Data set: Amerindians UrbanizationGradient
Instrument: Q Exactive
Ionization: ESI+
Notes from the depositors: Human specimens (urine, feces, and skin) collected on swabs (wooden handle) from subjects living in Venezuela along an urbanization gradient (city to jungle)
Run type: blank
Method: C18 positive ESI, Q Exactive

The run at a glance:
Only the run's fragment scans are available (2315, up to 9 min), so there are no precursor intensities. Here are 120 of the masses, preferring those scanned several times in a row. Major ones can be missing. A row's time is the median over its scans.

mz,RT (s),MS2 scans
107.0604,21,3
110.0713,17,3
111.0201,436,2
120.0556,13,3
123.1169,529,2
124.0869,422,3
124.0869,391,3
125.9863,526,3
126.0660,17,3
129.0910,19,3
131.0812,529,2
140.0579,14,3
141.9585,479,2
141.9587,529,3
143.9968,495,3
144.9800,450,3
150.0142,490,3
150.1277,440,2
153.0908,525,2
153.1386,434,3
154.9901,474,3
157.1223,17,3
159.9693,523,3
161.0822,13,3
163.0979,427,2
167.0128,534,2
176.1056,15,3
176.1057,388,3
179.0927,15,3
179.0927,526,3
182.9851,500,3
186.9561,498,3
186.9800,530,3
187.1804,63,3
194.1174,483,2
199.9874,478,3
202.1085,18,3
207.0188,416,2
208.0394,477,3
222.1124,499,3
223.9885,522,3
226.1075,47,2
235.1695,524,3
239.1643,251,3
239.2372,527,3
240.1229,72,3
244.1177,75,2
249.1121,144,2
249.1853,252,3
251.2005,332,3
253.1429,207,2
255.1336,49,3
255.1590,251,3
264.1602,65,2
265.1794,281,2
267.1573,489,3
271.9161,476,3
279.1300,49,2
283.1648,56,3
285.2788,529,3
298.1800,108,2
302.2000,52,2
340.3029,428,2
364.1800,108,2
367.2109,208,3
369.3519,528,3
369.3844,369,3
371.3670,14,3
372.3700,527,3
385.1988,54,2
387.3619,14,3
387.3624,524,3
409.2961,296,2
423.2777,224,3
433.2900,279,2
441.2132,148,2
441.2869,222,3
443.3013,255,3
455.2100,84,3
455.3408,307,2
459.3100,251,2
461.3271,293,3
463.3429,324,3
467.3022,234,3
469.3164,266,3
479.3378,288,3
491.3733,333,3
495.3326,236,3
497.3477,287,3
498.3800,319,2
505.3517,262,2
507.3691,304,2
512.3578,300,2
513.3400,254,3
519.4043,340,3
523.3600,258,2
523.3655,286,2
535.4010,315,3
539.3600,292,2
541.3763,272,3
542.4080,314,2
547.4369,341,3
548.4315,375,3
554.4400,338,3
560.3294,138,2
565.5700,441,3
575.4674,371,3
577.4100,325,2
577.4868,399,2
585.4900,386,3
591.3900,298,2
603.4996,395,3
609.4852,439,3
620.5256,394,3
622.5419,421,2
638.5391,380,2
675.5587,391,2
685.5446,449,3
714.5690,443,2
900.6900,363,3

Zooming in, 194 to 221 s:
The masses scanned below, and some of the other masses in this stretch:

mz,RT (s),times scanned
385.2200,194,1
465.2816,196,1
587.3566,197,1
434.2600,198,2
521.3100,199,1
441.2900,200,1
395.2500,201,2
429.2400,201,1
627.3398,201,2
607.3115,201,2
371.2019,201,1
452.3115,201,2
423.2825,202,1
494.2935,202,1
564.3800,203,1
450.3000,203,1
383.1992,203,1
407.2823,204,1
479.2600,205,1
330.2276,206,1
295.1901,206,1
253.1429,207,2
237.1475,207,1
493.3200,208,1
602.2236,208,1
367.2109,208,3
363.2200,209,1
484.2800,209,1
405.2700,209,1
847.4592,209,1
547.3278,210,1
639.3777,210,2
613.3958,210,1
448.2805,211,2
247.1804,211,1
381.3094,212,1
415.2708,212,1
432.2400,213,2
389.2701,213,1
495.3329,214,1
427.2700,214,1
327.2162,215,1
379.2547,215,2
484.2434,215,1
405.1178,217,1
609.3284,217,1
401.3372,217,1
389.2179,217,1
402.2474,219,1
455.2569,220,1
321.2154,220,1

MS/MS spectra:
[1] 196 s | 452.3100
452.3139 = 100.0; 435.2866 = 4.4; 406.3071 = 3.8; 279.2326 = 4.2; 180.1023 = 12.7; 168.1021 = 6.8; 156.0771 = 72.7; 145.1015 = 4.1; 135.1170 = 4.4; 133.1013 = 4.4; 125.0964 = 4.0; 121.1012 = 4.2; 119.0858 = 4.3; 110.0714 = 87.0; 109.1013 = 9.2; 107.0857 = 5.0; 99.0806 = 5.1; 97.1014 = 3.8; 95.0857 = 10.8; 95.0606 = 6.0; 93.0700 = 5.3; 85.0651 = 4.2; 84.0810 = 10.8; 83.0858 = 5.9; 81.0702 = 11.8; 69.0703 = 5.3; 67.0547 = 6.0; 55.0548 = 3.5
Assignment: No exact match. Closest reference: His-CA, CC(CCC(=O)NC(Cc1c[nH]cn1)C(=O)O)C1CCC2C3C(O)CC4CC(O)CCC4(C)C3CC(O)C12C ([M+H-H2O]+ 528.3432), shifted by -76.0313 (-C6H4). That gives C24H42N3O5+. Treat the relationship as a lead only.

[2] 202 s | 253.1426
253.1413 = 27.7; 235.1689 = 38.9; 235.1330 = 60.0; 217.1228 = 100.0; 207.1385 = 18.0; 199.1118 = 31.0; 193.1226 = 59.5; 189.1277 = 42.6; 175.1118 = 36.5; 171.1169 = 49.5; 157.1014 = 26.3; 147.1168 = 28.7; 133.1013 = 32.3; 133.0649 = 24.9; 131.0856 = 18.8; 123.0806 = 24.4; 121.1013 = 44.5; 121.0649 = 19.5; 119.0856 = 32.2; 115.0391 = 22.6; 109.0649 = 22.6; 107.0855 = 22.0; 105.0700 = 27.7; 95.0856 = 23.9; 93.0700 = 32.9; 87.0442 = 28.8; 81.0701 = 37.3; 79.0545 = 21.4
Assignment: Composition C14H21O4+; not identified further. Confidence 1.00.

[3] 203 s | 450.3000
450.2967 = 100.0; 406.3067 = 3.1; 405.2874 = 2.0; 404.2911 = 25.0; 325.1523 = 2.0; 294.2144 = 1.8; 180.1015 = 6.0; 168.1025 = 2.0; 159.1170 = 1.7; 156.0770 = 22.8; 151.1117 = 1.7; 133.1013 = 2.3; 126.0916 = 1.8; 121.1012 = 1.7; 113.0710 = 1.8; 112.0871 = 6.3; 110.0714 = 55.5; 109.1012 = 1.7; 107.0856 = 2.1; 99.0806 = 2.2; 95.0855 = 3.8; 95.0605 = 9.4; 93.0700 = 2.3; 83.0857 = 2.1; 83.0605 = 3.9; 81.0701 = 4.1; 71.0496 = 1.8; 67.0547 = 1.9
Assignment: Likely formula C24H39N3O5 ([M+H]+, ion C24H40N3O5+). Confidence 0.76. Class: Carboxylic acids and derivatives.

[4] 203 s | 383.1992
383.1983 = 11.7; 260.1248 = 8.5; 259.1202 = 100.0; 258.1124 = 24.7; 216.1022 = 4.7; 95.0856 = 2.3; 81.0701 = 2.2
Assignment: Best ion formula, uncertain: C22H27N2O4+. Confidence 0.72.

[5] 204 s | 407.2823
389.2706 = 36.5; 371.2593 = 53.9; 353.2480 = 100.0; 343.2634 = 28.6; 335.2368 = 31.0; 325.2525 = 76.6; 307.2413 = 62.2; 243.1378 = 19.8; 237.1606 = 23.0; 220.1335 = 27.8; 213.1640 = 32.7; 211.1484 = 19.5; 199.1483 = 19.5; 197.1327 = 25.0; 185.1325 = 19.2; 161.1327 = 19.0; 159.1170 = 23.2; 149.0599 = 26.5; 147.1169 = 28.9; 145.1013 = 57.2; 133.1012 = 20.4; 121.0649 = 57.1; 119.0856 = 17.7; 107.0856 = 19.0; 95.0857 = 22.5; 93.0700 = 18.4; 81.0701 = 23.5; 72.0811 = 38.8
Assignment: Likely formula C24H38O5 ([M+H]+, ion C24H39O5+). Confidence 0.96.
Chance of each structure for C24H38O5 [M+H]+: 3-alpha-7-beta-12-keto, CC(CCC(=O)O)C1CCC2C3C(O)CC4CC(O)CCC4(C)C3CC(=O)C12C (0.14); CC(CCC(=O)O)C1CCC2C3CCC4CC(O)CCC4(C)C3C(O)C(=O)C12C (0.11); 3alpha,9alpha-Dihydroxy-11-oxo-5beta-cholan-24-oic Acid, CC(CCC(=O)O)C1CCC2C3CCC4CC(O)CCC4(C)C3(O)C(=O)CC12C (0.05); CC(CCC(=O)O)C1CC(=O)C2C3CCC4CC(O)CCC4(C)C3CC(O)C12C (0.03); something else (0.67)

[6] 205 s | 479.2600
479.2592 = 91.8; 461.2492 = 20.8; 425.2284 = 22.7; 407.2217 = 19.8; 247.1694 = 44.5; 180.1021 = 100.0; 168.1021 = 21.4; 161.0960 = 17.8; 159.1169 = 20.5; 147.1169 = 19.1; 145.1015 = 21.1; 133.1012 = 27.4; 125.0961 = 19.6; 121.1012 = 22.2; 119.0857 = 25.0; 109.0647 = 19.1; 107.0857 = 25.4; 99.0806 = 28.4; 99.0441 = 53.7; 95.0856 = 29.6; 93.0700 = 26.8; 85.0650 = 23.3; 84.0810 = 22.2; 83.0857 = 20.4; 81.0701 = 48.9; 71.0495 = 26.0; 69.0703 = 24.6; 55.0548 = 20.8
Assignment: Neutral losses: H2O to 461.2492, 3 H2O to 425.2284. Low-mass fragments fit 119.0857 C9H11+, 107.0857 C8H11+, 95.0856 C7H11+, 93.0700 C7H9+, 81.0701 C6H9+. Ranked ion formulas (unconfirmed): C21H39N2O10+ 0.52. If right, neutral C21H38N2O10, [M+H]+.

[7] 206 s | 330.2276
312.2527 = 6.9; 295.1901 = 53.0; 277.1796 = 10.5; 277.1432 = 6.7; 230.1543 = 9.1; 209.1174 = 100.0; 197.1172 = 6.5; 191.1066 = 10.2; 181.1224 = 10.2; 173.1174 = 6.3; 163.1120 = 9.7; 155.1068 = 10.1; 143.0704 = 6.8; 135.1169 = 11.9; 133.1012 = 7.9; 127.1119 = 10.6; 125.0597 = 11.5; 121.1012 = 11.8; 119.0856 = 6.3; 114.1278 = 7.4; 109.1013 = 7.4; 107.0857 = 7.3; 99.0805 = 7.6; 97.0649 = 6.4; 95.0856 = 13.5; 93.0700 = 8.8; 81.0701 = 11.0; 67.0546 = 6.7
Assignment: Neutral losses: H2O + NH3 to 295.1901. Likely formula C17H28O5 ([M+NH4]+, ion C17H32NO5+). Confidence 0.95.

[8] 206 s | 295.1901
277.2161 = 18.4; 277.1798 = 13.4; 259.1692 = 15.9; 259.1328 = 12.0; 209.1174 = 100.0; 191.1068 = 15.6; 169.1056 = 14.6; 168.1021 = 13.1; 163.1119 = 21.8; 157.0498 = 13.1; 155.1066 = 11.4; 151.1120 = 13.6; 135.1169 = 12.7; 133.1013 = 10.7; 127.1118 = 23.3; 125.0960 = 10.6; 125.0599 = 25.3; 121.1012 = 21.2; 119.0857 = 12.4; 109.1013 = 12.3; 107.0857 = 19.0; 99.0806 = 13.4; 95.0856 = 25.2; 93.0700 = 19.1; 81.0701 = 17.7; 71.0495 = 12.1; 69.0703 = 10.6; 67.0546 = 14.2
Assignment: Elutes with scan 7, and the two masses fit one molecule, C17H28O5, as [M+NH4]+ there and [M+H-H2O]+ here. So this ion is probably C17H27O4+.

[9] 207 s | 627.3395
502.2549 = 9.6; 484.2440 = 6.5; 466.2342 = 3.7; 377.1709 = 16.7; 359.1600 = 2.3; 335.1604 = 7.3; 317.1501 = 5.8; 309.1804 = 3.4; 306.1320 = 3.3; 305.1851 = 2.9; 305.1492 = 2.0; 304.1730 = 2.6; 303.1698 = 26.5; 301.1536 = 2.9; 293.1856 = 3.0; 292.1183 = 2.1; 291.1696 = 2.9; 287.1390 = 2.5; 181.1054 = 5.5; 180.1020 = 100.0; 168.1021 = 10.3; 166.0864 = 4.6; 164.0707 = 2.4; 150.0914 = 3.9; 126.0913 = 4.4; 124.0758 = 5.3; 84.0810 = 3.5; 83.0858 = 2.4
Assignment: Likely formula C33H46N4O8 ([M+H]+, ion C33H47N4O8+). This scan alone may not settle the call. Confidence 0.78.

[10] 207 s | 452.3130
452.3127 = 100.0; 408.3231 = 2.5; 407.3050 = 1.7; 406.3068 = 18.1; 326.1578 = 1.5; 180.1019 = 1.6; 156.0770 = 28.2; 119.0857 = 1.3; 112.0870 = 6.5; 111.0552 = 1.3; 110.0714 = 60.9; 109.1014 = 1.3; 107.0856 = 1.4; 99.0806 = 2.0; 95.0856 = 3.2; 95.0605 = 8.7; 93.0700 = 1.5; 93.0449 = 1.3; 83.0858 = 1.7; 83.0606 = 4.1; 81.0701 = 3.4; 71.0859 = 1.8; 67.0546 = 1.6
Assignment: Level 3: related to the [M+H-H2O]+ ion of His-CA, CC(CCC(=O)NC(Cc1c[nH]cn1)C(=O)O)C1CCC2C3C(O)CC4CC(O)CCC4(C)C3CC(O)C12C, with -C6H4 (-76.0313 Da). Ion formula C24H42N3O5+. Treat the relationship as a lead only.

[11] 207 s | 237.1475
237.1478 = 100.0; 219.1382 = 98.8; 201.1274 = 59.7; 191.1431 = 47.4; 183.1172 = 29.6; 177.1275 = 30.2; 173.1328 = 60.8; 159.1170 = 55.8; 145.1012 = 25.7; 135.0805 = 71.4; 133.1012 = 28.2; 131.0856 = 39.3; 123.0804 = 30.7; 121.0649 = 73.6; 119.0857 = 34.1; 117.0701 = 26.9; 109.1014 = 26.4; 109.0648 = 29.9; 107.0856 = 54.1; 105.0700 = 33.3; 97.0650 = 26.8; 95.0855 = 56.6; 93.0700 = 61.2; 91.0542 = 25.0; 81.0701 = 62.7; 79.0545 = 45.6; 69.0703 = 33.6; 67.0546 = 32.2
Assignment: Composition C14H21O3+; not identified further. Confidence 1.00.

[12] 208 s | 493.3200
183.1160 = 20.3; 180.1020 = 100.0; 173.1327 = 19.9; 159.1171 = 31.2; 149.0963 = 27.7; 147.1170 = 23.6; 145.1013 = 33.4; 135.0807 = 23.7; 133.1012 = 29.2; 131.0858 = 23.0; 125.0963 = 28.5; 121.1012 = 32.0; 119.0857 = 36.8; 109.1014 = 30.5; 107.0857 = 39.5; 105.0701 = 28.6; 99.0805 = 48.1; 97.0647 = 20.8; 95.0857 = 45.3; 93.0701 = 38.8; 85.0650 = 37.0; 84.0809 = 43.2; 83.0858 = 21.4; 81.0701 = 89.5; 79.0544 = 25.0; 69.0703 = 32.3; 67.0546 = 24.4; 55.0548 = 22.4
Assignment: Low-mass fragments fit 107.0857 C8H11+, 95.0857 C7H11+, 93.0701 C7H9+, 84.0809 C5H10N+, 81.0701 C6H9+.

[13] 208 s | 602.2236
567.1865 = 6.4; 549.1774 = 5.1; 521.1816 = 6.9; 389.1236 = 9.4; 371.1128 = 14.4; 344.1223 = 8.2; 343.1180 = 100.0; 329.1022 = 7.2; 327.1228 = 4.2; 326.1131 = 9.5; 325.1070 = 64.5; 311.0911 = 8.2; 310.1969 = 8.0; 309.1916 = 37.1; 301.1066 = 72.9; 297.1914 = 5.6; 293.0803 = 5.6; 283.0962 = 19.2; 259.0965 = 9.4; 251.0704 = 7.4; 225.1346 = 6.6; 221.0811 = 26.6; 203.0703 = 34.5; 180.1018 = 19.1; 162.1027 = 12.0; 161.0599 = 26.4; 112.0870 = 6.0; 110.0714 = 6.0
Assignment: Likely formula C30H32O12 ([M+NH4]+, ion C30H36NO12+). Confidence 0.84.

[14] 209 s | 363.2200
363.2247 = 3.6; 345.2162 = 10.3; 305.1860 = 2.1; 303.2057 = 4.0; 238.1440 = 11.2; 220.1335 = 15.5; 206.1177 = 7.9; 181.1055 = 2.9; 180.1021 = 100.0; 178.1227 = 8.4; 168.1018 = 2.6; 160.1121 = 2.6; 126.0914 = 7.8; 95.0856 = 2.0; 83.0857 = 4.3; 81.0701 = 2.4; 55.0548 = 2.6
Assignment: Best ion formula, uncertain: C18H35O5S+. This spectrum alone may not be enough to confirm it. Some main peaks are unassigned, so the spectrum may be mixed.

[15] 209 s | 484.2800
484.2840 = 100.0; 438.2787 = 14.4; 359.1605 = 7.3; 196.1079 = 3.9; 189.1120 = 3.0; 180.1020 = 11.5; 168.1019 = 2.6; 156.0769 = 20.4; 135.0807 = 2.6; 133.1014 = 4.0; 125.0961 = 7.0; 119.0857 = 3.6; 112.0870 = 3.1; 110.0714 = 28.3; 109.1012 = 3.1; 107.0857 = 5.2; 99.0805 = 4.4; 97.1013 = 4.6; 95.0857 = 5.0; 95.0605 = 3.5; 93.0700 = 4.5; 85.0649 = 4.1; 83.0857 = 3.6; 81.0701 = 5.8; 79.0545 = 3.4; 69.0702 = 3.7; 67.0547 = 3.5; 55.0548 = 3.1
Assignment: Best ion formula, uncertain: C27H38N3O5+. Confidence 0.77.

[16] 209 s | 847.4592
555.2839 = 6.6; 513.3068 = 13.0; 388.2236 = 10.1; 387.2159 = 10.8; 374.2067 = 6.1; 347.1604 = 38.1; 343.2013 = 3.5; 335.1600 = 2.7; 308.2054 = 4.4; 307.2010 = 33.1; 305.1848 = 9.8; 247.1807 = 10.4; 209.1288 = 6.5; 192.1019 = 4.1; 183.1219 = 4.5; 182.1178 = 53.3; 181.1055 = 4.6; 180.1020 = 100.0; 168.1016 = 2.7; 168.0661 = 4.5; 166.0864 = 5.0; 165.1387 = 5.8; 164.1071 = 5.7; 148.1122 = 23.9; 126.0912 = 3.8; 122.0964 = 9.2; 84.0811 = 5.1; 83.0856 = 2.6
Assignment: Low-mass fragments fit 165.1387 C10H17N2+, 148.1122 C10H14N+, 122.0964 C8H12N+, 84.0811 C5H10N+.

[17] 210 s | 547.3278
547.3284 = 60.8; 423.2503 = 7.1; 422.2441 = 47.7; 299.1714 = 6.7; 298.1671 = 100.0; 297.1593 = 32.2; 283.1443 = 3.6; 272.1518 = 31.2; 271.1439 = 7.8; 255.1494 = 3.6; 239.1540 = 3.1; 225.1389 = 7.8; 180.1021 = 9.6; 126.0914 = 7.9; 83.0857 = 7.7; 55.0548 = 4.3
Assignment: Likely formula C32H42N4O4 ([M+H]+, ion C32H43N4O4+). This scan alone may not settle the call. Confidence 0.72.

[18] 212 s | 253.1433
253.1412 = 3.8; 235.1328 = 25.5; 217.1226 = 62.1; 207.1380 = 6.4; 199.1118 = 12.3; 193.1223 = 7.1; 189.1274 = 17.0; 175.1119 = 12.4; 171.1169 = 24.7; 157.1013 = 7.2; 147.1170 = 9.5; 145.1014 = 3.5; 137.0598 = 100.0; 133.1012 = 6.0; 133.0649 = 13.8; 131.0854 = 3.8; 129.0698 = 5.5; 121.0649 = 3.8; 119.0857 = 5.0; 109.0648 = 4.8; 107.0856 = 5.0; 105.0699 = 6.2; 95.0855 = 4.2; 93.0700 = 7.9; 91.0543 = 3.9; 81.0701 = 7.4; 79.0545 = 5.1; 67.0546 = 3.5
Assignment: Likely formula C14H20O4 ([M+H]+, ion C14H21O4+). Confidence 0.87.

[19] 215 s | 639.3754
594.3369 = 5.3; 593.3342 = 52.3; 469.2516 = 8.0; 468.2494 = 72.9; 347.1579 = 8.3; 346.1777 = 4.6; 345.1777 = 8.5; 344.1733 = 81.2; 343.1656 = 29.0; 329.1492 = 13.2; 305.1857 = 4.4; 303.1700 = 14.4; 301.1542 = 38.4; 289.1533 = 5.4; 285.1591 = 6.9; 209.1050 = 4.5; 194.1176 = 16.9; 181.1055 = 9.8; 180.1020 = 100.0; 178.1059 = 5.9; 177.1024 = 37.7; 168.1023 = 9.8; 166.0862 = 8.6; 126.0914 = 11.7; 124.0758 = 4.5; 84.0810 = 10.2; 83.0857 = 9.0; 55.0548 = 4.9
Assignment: Neutral losses: C2H6O to 593.3342. Best ion formula, uncertain: C35H51N4O7+. This scan alone may not settle the call. Confidence 0.75.

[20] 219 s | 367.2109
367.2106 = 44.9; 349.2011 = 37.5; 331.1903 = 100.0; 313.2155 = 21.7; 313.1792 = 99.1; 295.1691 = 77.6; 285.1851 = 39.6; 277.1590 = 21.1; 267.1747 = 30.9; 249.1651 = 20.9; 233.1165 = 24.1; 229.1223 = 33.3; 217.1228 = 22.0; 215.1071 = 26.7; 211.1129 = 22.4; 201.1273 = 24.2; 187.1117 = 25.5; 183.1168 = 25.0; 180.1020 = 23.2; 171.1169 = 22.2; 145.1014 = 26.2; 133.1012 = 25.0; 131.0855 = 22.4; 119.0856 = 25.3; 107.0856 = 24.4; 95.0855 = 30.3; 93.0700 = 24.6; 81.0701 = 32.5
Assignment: Neutral losses: H2O to 349.2011, 2 H2O to 331.1903, 3 H2O to 313.1792. Best ion formula, uncertain: C20H31O6+. This scan alone may not settle the call. Confidence 0.89.

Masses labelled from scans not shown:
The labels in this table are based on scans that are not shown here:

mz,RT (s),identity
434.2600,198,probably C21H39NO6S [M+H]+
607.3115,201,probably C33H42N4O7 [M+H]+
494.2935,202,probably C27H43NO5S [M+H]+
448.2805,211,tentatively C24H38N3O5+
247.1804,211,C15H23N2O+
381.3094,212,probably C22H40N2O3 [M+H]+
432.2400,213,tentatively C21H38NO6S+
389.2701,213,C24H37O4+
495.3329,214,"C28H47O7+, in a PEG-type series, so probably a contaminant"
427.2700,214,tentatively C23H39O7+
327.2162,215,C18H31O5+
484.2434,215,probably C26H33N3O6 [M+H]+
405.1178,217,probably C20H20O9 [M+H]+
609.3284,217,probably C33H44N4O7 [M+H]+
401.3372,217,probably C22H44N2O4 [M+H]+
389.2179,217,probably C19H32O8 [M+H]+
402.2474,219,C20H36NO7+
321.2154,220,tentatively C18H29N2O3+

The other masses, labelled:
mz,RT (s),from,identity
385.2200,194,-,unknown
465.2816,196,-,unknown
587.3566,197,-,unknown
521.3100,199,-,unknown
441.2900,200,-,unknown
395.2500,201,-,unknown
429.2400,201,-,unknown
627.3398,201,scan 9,probably C33H46N4O8 [M+H]+
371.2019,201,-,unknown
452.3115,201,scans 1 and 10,C24H42N3O5+
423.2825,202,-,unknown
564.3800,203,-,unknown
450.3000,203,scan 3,probably C24H39N3O5 [M+H]+
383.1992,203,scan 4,tentatively C22H27N2O4+
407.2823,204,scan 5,probably C24H38O5 [M+H]+
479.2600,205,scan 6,unknown
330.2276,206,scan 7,probably C17H28O5 [M+NH4]+
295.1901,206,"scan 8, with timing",probably [M+H-H2O]+ of the molecule that gives 330.2276 (C17H28O5)
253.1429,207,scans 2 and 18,probably C14H20O4 [M+H]+
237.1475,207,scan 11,C14H21O3+
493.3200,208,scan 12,unknown
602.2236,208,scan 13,probably C30H32O12 [M+NH4]+
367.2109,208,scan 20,tentatively C20H31O6+
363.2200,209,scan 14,tentatively C18H35O5S+ (the spectrum may be mixed)
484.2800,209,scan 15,tentatively C27H38N3O5+
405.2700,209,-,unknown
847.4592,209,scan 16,unknown
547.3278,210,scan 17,probably C32H42N4O4 [M+H]+
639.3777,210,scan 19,tentatively C35H51N4O7+
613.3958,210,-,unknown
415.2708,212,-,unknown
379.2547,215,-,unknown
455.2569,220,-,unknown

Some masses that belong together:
- At 206 s, 2 masses probably come from one molecule, C17H28O5: 330.2276 [M+NH4]+ and 295.1901 [M+H-H2O]+.